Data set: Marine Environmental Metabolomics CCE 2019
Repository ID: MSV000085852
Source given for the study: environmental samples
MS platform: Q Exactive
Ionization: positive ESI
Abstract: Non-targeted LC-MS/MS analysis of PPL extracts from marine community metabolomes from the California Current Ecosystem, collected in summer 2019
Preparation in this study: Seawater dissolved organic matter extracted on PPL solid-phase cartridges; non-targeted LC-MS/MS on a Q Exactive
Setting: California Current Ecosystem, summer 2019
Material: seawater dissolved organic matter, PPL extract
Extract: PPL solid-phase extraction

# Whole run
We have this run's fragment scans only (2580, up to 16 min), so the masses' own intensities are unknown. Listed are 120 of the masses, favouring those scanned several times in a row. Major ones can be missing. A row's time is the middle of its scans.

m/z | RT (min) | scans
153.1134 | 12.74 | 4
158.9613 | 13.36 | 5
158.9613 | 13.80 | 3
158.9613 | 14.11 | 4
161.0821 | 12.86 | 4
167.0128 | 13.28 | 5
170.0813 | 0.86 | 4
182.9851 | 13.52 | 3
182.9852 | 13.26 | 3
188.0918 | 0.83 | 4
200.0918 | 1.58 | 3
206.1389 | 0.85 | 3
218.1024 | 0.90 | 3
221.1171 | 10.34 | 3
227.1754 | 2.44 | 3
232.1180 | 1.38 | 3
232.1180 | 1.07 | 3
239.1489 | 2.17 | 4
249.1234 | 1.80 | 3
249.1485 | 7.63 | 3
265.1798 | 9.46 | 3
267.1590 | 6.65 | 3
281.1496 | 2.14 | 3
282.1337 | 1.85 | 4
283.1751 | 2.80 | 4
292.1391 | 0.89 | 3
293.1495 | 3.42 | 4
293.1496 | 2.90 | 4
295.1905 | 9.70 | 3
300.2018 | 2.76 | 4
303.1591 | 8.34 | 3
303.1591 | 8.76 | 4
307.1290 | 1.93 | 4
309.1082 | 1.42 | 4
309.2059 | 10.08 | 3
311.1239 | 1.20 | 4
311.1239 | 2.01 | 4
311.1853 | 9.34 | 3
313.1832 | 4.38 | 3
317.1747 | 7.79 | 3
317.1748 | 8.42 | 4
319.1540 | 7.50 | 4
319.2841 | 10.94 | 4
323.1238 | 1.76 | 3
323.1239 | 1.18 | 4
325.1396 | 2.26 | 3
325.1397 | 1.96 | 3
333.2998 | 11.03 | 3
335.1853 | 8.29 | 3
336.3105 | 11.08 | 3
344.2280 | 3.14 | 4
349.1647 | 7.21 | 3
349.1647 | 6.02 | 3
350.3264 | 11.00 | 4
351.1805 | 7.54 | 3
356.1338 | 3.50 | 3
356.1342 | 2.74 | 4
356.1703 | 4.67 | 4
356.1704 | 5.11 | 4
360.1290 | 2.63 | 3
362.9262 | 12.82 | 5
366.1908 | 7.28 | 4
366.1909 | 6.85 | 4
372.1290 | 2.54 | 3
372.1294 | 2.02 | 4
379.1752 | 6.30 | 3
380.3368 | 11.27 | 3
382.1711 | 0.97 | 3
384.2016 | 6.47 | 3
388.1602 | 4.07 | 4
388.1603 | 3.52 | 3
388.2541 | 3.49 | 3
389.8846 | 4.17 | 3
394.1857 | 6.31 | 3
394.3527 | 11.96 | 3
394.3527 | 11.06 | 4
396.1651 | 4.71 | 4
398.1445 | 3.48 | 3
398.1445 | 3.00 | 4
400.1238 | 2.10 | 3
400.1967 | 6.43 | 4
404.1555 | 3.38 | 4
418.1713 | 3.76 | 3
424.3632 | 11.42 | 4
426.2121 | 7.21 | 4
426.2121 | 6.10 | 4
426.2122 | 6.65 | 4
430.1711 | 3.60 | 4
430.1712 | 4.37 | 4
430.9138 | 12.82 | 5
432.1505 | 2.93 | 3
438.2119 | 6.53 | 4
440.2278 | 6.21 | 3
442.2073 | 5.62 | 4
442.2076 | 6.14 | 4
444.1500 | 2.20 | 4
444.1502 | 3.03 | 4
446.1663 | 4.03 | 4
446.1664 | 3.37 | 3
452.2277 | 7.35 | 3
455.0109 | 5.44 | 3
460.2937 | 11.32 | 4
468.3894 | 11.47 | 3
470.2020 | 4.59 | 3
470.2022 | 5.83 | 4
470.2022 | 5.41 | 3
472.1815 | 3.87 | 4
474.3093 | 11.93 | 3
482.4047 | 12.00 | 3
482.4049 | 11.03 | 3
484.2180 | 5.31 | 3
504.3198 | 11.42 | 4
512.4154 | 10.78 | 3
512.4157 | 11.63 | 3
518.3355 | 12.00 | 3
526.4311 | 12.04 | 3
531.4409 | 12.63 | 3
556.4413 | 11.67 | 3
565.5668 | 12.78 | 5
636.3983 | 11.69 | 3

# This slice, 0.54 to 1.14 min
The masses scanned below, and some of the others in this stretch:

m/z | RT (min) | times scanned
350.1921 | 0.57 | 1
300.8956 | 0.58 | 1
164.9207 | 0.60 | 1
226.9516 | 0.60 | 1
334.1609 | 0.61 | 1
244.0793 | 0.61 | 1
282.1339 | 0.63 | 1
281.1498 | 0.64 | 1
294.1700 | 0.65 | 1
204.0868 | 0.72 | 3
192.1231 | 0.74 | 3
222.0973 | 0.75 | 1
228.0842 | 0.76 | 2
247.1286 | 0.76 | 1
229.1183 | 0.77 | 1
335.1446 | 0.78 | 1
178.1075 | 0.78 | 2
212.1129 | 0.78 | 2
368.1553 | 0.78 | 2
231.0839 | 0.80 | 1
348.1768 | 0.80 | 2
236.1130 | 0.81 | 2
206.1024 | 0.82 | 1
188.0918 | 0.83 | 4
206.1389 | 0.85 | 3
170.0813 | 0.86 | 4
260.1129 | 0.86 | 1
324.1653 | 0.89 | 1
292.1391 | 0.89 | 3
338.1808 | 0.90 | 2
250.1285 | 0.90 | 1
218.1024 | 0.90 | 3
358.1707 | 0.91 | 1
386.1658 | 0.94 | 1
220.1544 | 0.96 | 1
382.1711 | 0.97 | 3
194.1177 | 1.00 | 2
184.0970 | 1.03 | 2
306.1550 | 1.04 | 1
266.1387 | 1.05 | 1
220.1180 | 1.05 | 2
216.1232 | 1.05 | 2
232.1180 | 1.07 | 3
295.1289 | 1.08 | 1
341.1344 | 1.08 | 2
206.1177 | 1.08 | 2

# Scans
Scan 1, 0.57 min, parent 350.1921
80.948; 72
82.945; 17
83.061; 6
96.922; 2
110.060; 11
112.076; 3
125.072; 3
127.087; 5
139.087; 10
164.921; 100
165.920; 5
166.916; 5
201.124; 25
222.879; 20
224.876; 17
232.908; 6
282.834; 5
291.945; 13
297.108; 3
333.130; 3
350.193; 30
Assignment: Small ions: 139.087 C7H11N2O+, 110.060 C6H8NO+, 83.061 C4H7N2+.

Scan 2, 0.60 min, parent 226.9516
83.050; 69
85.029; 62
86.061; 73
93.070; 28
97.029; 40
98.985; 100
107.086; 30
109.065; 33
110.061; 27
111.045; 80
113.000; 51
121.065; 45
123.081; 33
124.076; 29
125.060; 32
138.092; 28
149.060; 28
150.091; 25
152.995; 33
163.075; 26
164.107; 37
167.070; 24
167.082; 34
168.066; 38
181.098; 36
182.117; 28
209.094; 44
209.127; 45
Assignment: Likely salt cluster ion. A better scan would help confirm this. Confidence 0.78.

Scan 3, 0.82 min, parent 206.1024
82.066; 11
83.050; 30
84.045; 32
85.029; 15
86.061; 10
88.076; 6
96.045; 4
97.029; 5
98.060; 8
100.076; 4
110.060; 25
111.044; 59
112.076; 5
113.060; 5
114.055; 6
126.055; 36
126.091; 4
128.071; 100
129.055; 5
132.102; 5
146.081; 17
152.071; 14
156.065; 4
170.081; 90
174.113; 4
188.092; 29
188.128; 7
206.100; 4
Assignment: Ion formula C8H16NO5+; adduct and structure open. Confidence 1.00.
Assigned peaks: 188.092 C8H14NO4+ loss of H2O | 170.081 C8H12NO3+ loss of 2 H2O | 152.071 C8H10NO2+ loss of 3 H2O | 146.081 C6H12NO3+ loss of C2H4O2 | 132.102 C6H14NO2+ loss of C2H2O3 | 129.055 C6H9O3+ loss of C2H7NO2 | 128.071 C6H10NO2+ loss of C2H6O3 | 126.055 C6H8NO2+ | 114.055 C5H8NO2+ loss of C3H8O3 | 113.060 C6H9O2+ loss of C2H7NO3 | 112.076 C6H10NO+ loss of C2H6O4 | 111.044 C6H7O2+ | 110.060 C6H8NO+ | 100.076 C5H10NO+ | 98.060 C5H8NO+ | 97.029 C5H5O2+ | 96.045 C5H6NO+ | 88.076 C4H10NO+ | 86.061 C4H8NO+ | 85.029 C4H5O2+ | 84.045 C4H6NO+ | 83.050 C5H7O+ | 82.066 C5H8N+

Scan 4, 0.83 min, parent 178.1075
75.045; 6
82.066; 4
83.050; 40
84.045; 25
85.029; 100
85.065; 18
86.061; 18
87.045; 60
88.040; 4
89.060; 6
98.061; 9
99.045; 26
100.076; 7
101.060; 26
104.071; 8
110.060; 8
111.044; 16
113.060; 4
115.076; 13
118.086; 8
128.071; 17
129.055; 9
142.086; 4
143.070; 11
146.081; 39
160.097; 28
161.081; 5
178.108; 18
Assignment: Ion formula C7H16NO4+; adduct and structure open. Confidence 1.00.
Assigned peaks: 178.108 C7H16NO4+ precursor | 161.081 C7H13O4+ loss of NH3 | 160.097 C7H14NO3+ loss of H2O | 143.070 C7H11O3+ loss of H2O + NH3 | 129.055 C6H9O3+ | 115.076 C6H11O2+ loss of CH5NO2 | 113.060 C6H9O2+ | 111.044 C6H7O2+ | 101.060 C5H9O2+ loss of C2H7NO2 | 99.045 C5H7O2+ | 89.060 C4H9O2+ loss of C3H7NO2 | 87.045 C4H7O2+ loss of C3H9NO2 | 85.065 C5H9O+ loss of C2H7NO3 | 85.029 C4H5O2+ | 83.050 C5H7O+ | 75.045 C3H7O2+

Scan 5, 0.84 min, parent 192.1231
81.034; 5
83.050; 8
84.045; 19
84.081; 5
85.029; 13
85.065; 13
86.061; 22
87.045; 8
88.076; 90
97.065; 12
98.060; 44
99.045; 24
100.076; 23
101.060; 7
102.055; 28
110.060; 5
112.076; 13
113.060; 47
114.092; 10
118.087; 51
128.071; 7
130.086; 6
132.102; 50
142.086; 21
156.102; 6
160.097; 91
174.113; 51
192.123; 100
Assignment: Ion formula C8H18NO4+; adduct and structure open. Confidence 1.00. Class: Organooxygen compounds.
Assigned peaks: 192.123 C8H18NO4+ precursor | 174.113 C8H16NO3+ loss of H2O | 160.097 C7H14NO3+ loss of CH4O | 156.102 C8H14NO2+ loss of 2 H2O | 142.086 C7H12NO2+ | 132.102 C6H14NO2+ loss of C2H4O2 | 130.086 C6H12NO2+ loss of C2H6O2 | 128.071 C6H10NO2+ | 118.087 C5H12NO2+ loss of C3H6O2 | 114.092 C6H12NO+ loss of C2H6O3 | 113.060 C6H9O2+ | 112.076 C6H10NO+ | 110.060 C6H8NO+ | 102.055 C4H8NO2+ loss of C4H10O2 | 101.060 C5H9O2+ loss of C3H9NO2 | 100.076 C5H10NO+ loss of C3H8O3 | 99.045 C5H7O2+ | 98.060 C5H8NO+ | 97.065 C6H9O+ | 88.076 C4H10NO+ | 87.045 C4H7O2+ | 86.061 C4H8NO+ | 85.065 C5H9O+ | 85.029 C4H5O2+ | 84.081 C5H10N+ | 84.045 C4H6NO+ | 83.050 C5H7O+ | 81.034 C5H5O+

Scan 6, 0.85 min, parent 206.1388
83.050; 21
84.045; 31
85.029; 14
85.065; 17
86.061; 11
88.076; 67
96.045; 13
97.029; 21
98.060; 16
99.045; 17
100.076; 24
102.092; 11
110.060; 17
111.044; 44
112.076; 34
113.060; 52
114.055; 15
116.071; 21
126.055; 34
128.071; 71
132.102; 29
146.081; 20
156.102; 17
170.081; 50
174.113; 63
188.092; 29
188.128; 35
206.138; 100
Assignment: Ion formula C9H20NO4+; adduct and structure open. Confidence 1.00.
Assigned peaks: 206.138 C9H20NO4+ precursor | 188.128 C9H18NO3+ loss of H2O | 174.113 C8H16NO3+ loss of CH4O | 156.102 C8H14NO2+ | 146.081 C6H12NO3+ loss of C3H8O | 132.102 C6H14NO2+ loss of C3H6O2 | 128.071 C6H10NO2+ | 126.055 C6H8NO2+ | 116.071 C5H10NO2+ loss of C4H10O2 | 113.060 C6H9O2+ | 112.076 C6H10NO+ | 111.044 C6H7O2+ | 110.060 C6H8NO+ | 102.092 C5H12NO+ | 100.076 C5H10NO+ | 99.045 C5H7O2+ | 98.060 C5H8NO+ | 97.029 C5H5O2+ | 96.045 C5H6NO+ | 88.076 C4H10NO+ | 86.061 C4H8NO+ | 85.065 C5H9O+ | 85.029 C4H5O2+ | 84.045 C4H6NO+ | 83.050 C5H7O+

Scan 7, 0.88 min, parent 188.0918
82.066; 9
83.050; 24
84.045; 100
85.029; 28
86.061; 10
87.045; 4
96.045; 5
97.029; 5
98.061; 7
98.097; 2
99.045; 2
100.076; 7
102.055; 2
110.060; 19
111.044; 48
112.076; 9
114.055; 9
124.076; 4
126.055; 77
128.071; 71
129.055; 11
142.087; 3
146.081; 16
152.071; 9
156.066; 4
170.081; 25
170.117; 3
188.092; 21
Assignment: Ion formula C8H14NO4+; adduct and structure open. Confidence 1.00.
Assigned peaks: 188.092 C8H14NO4+ precursor | 170.081 C8H12NO3+ loss of H2O | 156.066 C7H10NO3+ loss of CH4O | 152.071 C8H10NO2+ loss of 2 H2O | 146.081 C6H12NO3+ loss of C2H2O | 129.055 C6H9O3+ loss of C2H5NO | 128.071 C6H10NO2+ loss of C2H4O2 | 126.055 C6H8NO2+ loss of C2H6O2 | 124.076 C7H10NO+ loss of CH2O2 + H2O | 114.055 C5H8NO2+ loss of C3H6O2 | 112.076 C6H10NO+ loss of C2H4O3 | 111.044 C6H7O2+ loss of C2H7NO2 | 110.060 C6H8NO+ loss of C2H6O3 | 100.076 C5H10NO+ loss of C3H4O3 | 98.061 C5H8NO+ loss of C3H6O3 | 97.029 C5H5O2+ loss of C3H9NO2 | 96.045 C5H6NO+ loss of C3H8O3 | 86.061 C4H8NO+ | 85.029 C4H5O2+ | 84.045 C4H6NO+ | 83.050 C5H7O+ | 82.066 C5H8N+

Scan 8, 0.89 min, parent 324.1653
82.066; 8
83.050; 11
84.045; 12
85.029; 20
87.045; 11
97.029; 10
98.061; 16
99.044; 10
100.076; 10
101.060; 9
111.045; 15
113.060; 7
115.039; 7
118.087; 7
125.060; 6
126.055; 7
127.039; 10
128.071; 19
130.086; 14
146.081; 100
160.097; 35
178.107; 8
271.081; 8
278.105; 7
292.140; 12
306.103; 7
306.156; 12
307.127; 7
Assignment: Ion formula C13H26NO8+; adduct and structure open. Confidence 0.91.
Assigned peaks: 306.156 C13H24NO7+ loss of H2O | 292.140 C12H22NO7+ loss of CH4O | 178.107 C7H16NO4+ | 160.097 C7H14NO3+ | 146.081 C6H12NO3+ | 130.086 C6H12NO2+ | 128.071 C6H10NO2+ | 127.039 C6H7O3+ | 126.055 C6H8NO2+ | 125.060 C7H9O2+ | 118.087 C5H12NO2+ | 115.039 C5H7O3+ | 113.060 C6H9O2+ | 111.045 C6H7O2+ | 101.060 C5H9O2+ | 100.076 C5H10NO+ | 99.044 C5H7O2+ | 98.061 C5H8NO+ | 97.029 C5H5O2+ | 87.045 C4H7O2+ | 85.029 C4H5O2+ | 84.045 C4H6NO+ | 83.050 C5H7O+ | 82.066 C5H8N+

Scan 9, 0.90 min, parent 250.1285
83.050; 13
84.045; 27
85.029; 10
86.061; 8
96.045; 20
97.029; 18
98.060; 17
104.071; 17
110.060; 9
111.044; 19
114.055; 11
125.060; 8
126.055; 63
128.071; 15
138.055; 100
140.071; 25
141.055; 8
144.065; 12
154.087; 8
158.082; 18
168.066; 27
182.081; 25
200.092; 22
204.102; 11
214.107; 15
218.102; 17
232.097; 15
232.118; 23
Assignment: Ion C10H20NO6+, likely [M+H]+ of C10H19NO6; structure open. Confidence 0.96. Class: Organooxygen compounds.
Assigned peaks: 232.118 C10H18NO5+ loss of H2O | 200.092 C9H14NO4+ | 182.081 C9H12NO3+ | 168.066 C8H10NO3+ | 158.082 C7H12NO3+ loss of C3H8O3 | 154.087 C8H12NO2+ | 144.065 C6H10NO3+ | 141.055 C7H9O3+ | 140.071 C7H10NO2+ | 138.055 C7H8NO2+ | 128.071 C6H10NO2+ | 126.055 C6H8NO2+ | 125.060 C7H9O2+ | 114.055 C5H8NO2+ | 111.044 C6H7O2+ | 110.060 C6H8NO+ | 104.071 C4H10NO2+ | 98.060 C5H8NO+ | 97.029 C5H5O2+ | 96.045 C5H6NO+ | 86.061 C4H8NO+ | 85.029 C4H5O2+ | 84.045 C4H6NO+ | 83.050 C5H7O+

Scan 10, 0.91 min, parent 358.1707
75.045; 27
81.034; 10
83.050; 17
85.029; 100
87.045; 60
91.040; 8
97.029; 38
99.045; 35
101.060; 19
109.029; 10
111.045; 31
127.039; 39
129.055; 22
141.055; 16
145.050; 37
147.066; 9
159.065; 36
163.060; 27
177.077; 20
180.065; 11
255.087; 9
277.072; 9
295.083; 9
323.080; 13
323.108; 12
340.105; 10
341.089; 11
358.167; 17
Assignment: Ion C13H28NO10+, likely [M+NH4]+ of C13H24O10; structure open. Confidence 0.96.
Assigned peaks: 255.087 C12H15O6+ | 180.065 C9H10NO3+ | 177.077 C7H13O5+ | 163.060 C6H11O5+ | 159.065 C7H11O4+ | 147.066 C6H11O4+ | 145.050 C6H9O4+ | 141.055 C7H9O3+ | 129.055 C6H9O3+ | 127.039 C6H7O3+ | 111.045 C6H7O2+ | 109.029 C6H5O2+ | 101.060 C5H9O2+ | 99.045 C5H7O2+ | 97.029 C5H5O2+ | 91.040 C3H7O3+ | 87.045 C4H7O2+ | 85.029 C4H5O2+ | 83.050 C5H7O+ | 81.034 C5H5O+ | 75.045 C3H7O2+

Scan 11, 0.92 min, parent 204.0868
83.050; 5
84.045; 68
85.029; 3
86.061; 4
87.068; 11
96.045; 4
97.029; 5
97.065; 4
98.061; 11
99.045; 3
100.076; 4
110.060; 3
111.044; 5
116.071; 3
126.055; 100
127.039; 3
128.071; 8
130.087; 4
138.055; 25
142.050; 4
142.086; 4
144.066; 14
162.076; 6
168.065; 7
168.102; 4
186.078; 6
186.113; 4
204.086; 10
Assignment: Ion formula C8H14NO5+; adduct and structure open. Possibly formed in the source. Confidence 1.00.
Assigned peaks: 204.086 C8H14NO5+ precursor | 168.065 C8H10NO3+ loss of 2 H2O | 162.076 C6H12NO4+ loss of C2H2O | 144.066 C6H10NO3+ loss of C2H4O2 | 142.050 C6H8NO3+ loss of C2H6O2 | 138.055 C7H8NO2+ | 128.071 C6H10NO2+ loss of C2H4O3 | 126.055 C6H8NO2+ loss of C2H6O3 | 111.044 C6H7O2+ loss of C2H7NO3 | 100.076 C5H10NO+ | 98.061 C5H8NO+ | 97.029 C5H5O2+ | 96.045 C5H6NO+ | 86.061 C4H8NO+ | 84.045 C4H6NO+ | 83.050 C5H7O+

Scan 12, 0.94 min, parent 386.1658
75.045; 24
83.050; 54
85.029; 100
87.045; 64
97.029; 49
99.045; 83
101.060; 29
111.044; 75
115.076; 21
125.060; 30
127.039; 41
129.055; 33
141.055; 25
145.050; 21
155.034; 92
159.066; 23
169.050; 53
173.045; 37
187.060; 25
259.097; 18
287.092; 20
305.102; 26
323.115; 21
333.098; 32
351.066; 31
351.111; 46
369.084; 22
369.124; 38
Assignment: Ion C14H28NO11+, likely [M+NH4]+ of C14H24O11; structure open. Confidence 0.92. Class: Organooxygen compounds.
Assigned peaks: 187.060 C8H11O5+ | 173.045 C7H9O5+ | 169.050 C8H9O4+ | 159.066 C7H11O4+ | 155.034 C7H7O4+ | 145.050 C6H9O4+ | 141.055 C7H9O3+ | 129.055 C6H9O3+ | 127.039 C6H7O3+ | 125.060 C7H9O2+ | 115.076 C6H11O2+ | 111.044 C6H7O2+ | 101.060 C5H9O2+ | 99.045 C5H7O2+ | 97.029 C5H5O2+ | 87.045 C4H7O2+ | 85.029 C4H5O2+ | 83.050 C5H7O+ | 75.045 C3H7O2+

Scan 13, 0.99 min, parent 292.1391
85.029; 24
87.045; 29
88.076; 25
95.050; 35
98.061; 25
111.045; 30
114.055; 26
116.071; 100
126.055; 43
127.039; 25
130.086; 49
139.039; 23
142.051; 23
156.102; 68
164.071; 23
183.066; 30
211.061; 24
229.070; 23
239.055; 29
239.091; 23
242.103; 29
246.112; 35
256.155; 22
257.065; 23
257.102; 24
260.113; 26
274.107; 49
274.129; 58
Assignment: Ion C12H22NO7+, likely [M+H]+ of C12H21NO7; structure open. Confidence 0.83.
Assigned peaks: 274.129 C12H20NO6+ loss of H2O | 260.113 C11H18NO6+ loss of CH4O | 242.103 C11H16NO5+ | 211.061 C10H11O5+ | 183.066 C9H11O4+ | 164.071 C9H10NO2+ | 156.102 C8H14NO2+ | 142.051 C6H8NO3+ | 139.039 C7H7O3+ | 130.086 C6H12NO2+ | 127.039 C6H7O3+ | 126.055 C6H8NO2+ | 116.071 C5H10NO2+ | 114.055 C5H8NO2+ | 111.045 C6H7O2+ | 98.061 C5H8NO+ | 95.050 C6H7O+ | 88.076 C4H10NO+ | 87.045 C4H7O2+ | 85.029 C4H5O2+
Ranked candidates for C12H21NO7 [M+H]+: COC12COC(C(O)CO)C(O1)C(NC(C)=O)C(O)C2: 0.05 | O=C(CNC1(C(=O)O)CCCC1)C(O)C(O)C(O)CO: 0.05 | none of these: 0.90

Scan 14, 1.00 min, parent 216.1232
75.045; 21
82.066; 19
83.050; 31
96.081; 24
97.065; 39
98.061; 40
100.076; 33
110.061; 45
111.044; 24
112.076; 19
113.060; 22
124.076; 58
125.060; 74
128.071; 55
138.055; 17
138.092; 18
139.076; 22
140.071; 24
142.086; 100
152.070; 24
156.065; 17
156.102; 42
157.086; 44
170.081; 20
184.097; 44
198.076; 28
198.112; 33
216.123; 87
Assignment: Ion formula C10H18NO4+; adduct and structure open. Confidence 1.00.
Assigned peaks: 216.123 C10H18NO4+ precursor | 184.097 C9H14NO3+ loss of CH4O | 157.086 C8H13O3+ loss of C2H5NO | 156.102 C8H14NO2+ loss of C2H4O2 | 156.065 C7H10NO3+ loss of C3H8O | 152.070 C8H10NO2+ | 142.086 C7H12NO2+ loss of C3H6O2 | 140.071 C7H10NO2+ loss of C3H8O2 | 139.076 C8H11O2+ loss of C2H7NO2 | 138.092 C8H12NO+ loss of C2H6O3 | 138.055 C7H8NO2+ | 128.071 C6H10NO2+ loss of C4H8O2 | 125.060 C7H9O2+ loss of C3H9NO2 | 124.076 C7H10NO+ loss of C3H8O3 | 113.060 C6H9O2+ | 112.076 C6H10NO+ | 111.044 C6H7O2+ | 110.061 C6H8NO+ | 100.076 C5H10NO+ | 98.061 C5H8NO+ | 97.065 C6H9O+ | 96.081 C6H10N+ | 83.050 C5H7O+ | 82.066 C5H8N+ | 75.045 C3H7O2+

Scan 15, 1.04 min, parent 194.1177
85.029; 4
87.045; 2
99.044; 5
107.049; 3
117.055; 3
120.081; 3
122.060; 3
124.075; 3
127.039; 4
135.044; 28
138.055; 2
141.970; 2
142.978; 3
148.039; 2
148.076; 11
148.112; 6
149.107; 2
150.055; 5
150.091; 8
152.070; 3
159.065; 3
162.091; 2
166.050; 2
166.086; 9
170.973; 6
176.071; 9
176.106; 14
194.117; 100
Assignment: Ion formula C11H16NO2+; adduct and structure open. Confidence 0.99.
Assigned peaks: 194.117 C11H16NO2+ precursor | 166.086 C9H12NO2+ loss of C2H4 | 162.091 C10H12NO+ loss of CH4O | 152.070 C8H10NO2+ loss of C3H6 | 150.091 C9H12NO+ loss of C2H4O | 150.055 C8H8NO2+ loss of C3H8 | 148.112 C10H14N+ loss of CH2O2 | 148.076 C9H10NO+ loss of C2H6O | 138.055 C7H8NO2+ loss of C4H8 | 135.044 C8H7O2+ loss of C3H9N | 124.075 C7H10NO+ loss of C4H6O | 122.060 C7H8NO+ loss of C4H8O | 120.081 C8H10N+ loss of C3H6O2 | 107.049 C7H7O+ loss of C4H9NO | 99.044 C5H7O2+ loss of C6H9N | 87.045 C4H7O2+ | 85.029 C4H5O2+

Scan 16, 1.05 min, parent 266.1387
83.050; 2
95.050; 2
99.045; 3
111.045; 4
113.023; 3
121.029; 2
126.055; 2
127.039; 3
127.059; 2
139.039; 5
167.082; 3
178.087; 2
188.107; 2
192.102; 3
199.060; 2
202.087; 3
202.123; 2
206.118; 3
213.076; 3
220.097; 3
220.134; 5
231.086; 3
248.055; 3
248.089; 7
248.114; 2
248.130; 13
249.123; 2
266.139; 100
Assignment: Ion formula C14H20NO4+; adduct and structure open. Confidence 1.00.
Assigned peaks: 266.139 C14H20NO4+ precursor | 248.130 C14H18NO3+ loss of H2O | 220.134 C13H18NO2+ loss of CH2O2 | 220.097 C12H14NO3+ loss of C2H6O | 206.118 C12H16NO2+ loss of C2H4O2 | 202.123 C13H16NO+ loss of CH2O2 + H2O | 202.087 C12H12NO2+ | 192.102 C11H14NO2+ loss of C3H6O2 | 178.087 C10H12NO2+ loss of C4H8O2 | 139.039 C7H7O3+ | 127.039 C6H7O3+ | 126.055 C6H8NO2+ | 121.029 C7H5O2+ | 113.023 C5H5O3+ | 111.045 C6H7O2+ | 99.045 C5H7O2+ | 95.050 C6H7O+ | 83.050 C5H7O+

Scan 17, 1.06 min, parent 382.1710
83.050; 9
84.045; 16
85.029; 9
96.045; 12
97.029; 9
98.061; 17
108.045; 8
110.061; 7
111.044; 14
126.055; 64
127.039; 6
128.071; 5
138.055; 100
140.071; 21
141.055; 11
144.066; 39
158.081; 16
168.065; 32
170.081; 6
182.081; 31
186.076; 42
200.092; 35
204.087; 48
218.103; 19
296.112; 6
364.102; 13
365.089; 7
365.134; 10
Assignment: Ion C15H28NO10+, likely [M+H]+ of C15H27NO10; structure open. Confidence 0.98.
Assigned peaks: 218.103 C9H16NO5+ | 204.087 C8H14NO5+ | 200.092 C9H14NO4+ | 186.076 C8H12NO4+ | 182.081 C9H12NO3+ | 170.081 C8H12NO3+ | 168.065 C8H10NO3+ | 158.081 C7H12NO3+ | 144.066 C6H10NO3+ | 141.055 C7H9O3+ | 140.071 C7H10NO2+ | 138.055 C7H8NO2+ | 128.071 C6H10NO2+ | 127.039 C6H7O3+ | 126.055 C6H8NO2+ | 111.044 C6H7O2+ | 110.061 C6H8NO+ | 108.045 C6H6NO+ | 98.061 C5H8NO+ | 97.029 C5H5O2+ | 96.045 C5H6NO+ | 85.029 C4H5O2+ | 84.045 C4H6NO+ | 83.050 C5H7O+

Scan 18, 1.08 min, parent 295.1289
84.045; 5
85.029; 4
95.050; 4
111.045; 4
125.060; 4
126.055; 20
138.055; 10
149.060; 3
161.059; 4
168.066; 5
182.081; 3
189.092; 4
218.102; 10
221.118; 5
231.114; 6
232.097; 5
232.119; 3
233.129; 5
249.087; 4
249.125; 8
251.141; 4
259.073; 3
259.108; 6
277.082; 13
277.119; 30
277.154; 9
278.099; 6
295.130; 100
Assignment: Ion formula C14H19N2O5+; adduct and structure open. Confidence 1.00.
Assigned peaks: 295.130 C14H19N2O5+ precursor | 277.119 C14H17N2O4+ loss of H2O | 259.108 C14H15N2O3+ loss of 2 H2O | 249.087 C12H13N2O4+ loss of C2H6O | 233.129 C13H17N2O2+ loss of CH2O3 | 232.097 C13H14NO3+ loss of CH5NO2 | 231.114 C13H15N2O2+ loss of CH2O2 + H2O | 221.118 C13H17O3+ loss of CH2N2O2 | 218.102 C9H16NO5+ loss of C5H3N | 189.092 C12H13O2+ | 182.081 C9H12NO3+ | 168.066 C8H10NO3+ | 161.059 C10H9O2+ | 149.060 C9H9O2+ | 138.055 C7H8NO2+ | 126.055 C6H8NO2+ | 125.060 C7H9O2+ | 111.045 C6H7O2+ | 95.050 C6H7O+ | 85.029 C4H5O2+ | 84.045 C4H6NO+

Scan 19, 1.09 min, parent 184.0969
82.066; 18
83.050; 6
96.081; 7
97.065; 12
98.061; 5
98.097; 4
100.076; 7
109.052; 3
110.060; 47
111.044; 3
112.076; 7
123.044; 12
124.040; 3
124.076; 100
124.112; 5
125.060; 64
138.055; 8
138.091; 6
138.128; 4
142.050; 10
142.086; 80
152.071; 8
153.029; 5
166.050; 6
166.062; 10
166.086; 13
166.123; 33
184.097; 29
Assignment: Ion formula C9H14NO3+; adduct and structure open. Confidence 0.99.
Assigned peaks: 184.097 C9H14NO3+ precursor | 166.086 C9H12NO2+ loss of H2O | 152.071 C8H10NO2+ loss of CH4O | 142.086 C7H12NO2+ loss of C2H2O | 142.050 C6H8NO3+ loss of C3H6 | 138.091 C8H12NO+ loss of CH2O2 | 138.055 C7H8NO2+ loss of C2H6O | 125.060 C7H9O2+ loss of C2H5NO | 124.076 C7H10NO+ loss of C2H4O2 | 123.044 C7H7O2+ loss of C2H7NO | 112.076 C6H10NO+ loss of C3H4O2 | 110.060 C6H8NO+ loss of C3H6O2 | 100.076 C5H10NO+ loss of C4H4O2 | 98.061 C5H8NO+ loss of C4H6O2 | 97.065 C6H9O+ loss of C3H5NO2 | 96.081 C6H10N+ loss of C3H4O3 | 83.050 C5H7O+ | 82.066 C5H8N+

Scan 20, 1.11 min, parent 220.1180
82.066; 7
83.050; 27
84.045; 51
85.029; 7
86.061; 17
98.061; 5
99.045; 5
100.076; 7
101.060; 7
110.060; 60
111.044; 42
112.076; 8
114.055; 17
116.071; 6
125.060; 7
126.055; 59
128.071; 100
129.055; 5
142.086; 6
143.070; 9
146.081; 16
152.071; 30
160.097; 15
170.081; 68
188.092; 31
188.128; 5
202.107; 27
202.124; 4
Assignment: Ion C9H18NO5+, likely [M+H]+ of C9H17NO5; structure open. Confidence 0.99.
Assigned peaks: 202.107 C9H16NO4+ loss of H2O | 188.092 C8H14NO4+ loss of CH4O | 170.081 C8H12NO3+ | 160.097 C7H14NO3+ loss of C2H4O2 | 152.071 C8H10NO2+ | 146.081 C6H12NO3+ loss of C3H6O2 | 143.070 C7H11O3+ loss of C2H7NO2 | 142.086 C7H12NO2+ loss of C2H6O3 | 129.055 C6H9O3+ loss of C3H9NO2 | 128.071 C6H10NO2+ loss of C3H8O3 | 126.055 C6H8NO2+ | 125.060 C7H9O2+ | 116.071 C5H10NO2+ | 114.055 C5H8NO2+ | 112.076 C6H10NO+ | 111.044 C6H7O2+ | 110.060 C6H8NO+ | 101.060 C5H9O2+ | 100.076 C5H10NO+ | 99.045 C5H7O2+ | 98.061 C5H8NO+ | 86.061 C4H8NO+ | 85.029 C4H5O2+ | 84.045 C4H6NO+ | 83.050 C5H7O+ | 82.066 C5H8N+

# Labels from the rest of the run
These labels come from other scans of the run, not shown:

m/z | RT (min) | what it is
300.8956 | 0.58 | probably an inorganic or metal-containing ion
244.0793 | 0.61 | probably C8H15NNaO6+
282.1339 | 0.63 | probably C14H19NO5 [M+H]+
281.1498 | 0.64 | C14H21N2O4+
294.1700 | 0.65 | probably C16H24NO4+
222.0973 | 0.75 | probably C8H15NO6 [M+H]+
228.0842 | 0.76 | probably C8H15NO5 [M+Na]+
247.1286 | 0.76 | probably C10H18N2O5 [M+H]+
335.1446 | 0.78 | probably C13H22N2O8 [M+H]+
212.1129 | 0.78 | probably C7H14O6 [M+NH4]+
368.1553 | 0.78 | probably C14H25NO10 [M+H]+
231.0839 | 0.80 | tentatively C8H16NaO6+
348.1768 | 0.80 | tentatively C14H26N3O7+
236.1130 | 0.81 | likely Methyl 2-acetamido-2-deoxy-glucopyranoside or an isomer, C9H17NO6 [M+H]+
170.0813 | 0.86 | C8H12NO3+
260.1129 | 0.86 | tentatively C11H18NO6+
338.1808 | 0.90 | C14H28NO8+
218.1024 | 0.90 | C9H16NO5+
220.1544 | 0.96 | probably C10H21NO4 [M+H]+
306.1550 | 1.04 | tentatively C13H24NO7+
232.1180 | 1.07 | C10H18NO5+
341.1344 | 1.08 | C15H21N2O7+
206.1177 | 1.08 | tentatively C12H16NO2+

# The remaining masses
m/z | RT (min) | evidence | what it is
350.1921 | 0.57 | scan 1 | unlabelled
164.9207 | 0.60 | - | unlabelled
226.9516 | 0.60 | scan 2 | probably a salt cluster ion
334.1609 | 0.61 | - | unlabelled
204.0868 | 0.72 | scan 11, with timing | probably [M+H-H2O]+ of the molecule that gives 222.0973 (C8H15NO6)
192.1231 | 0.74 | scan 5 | C8H18NO4+
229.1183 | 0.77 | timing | probably [M+H-H2O]+ of the molecule that gives 247.1286 (C10H18N2O5)
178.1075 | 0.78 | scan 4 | C7H16NO4+
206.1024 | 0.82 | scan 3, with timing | probably [M+H]+ of the molecule that gives 228.0842 (C8H15NO5)
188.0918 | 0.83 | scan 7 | C8H14NO4+
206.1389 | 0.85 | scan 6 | C9H20NO4+
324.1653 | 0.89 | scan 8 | C13H26NO8+
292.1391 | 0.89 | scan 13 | probably C12H21NO7 [M+H]+
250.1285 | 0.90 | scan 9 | probably C10H19NO6 [M+H]+
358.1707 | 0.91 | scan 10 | probably C13H24O10 [M+NH4]+
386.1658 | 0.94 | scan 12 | probably C14H24O11 [M+NH4]+
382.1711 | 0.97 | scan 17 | probably C15H27NO10 [M+H]+
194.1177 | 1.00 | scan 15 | C11H16NO2+
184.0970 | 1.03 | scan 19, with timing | probably [M+H-2H2O]+ of the molecule that gives 220.1180 (C9H17NO5)
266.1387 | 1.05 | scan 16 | C14H20NO4+
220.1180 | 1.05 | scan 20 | probably C9H17NO5 [M+H]+
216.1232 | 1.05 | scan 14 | C10H18NO4+
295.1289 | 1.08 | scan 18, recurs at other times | C14H19N2O5+ (perhaps background, or a peak's tail)

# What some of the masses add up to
- At 0.75 min, 2 masses probably come from one molecule, C8H15NO6: 222.0973 [M+H]+ and 204.0868 [M+H-H2O]+.
- At 0.76 min, 2 masses probably come from one molecule, C8H15NO5: 228.0842 [M+Na]+ and 206.1024 [M+H]+.
- At 0.76 min, 2 masses probably come from one molecule, C10H18N2O5: 247.1286 [M+H]+ and 229.1183 [M+H-H2O]+.
- At 1.05 min, 2 masses probably come from one molecule, C9H17NO5: 220.1180 [M+H]+ and 184.0970 [M+H-2H2O]+.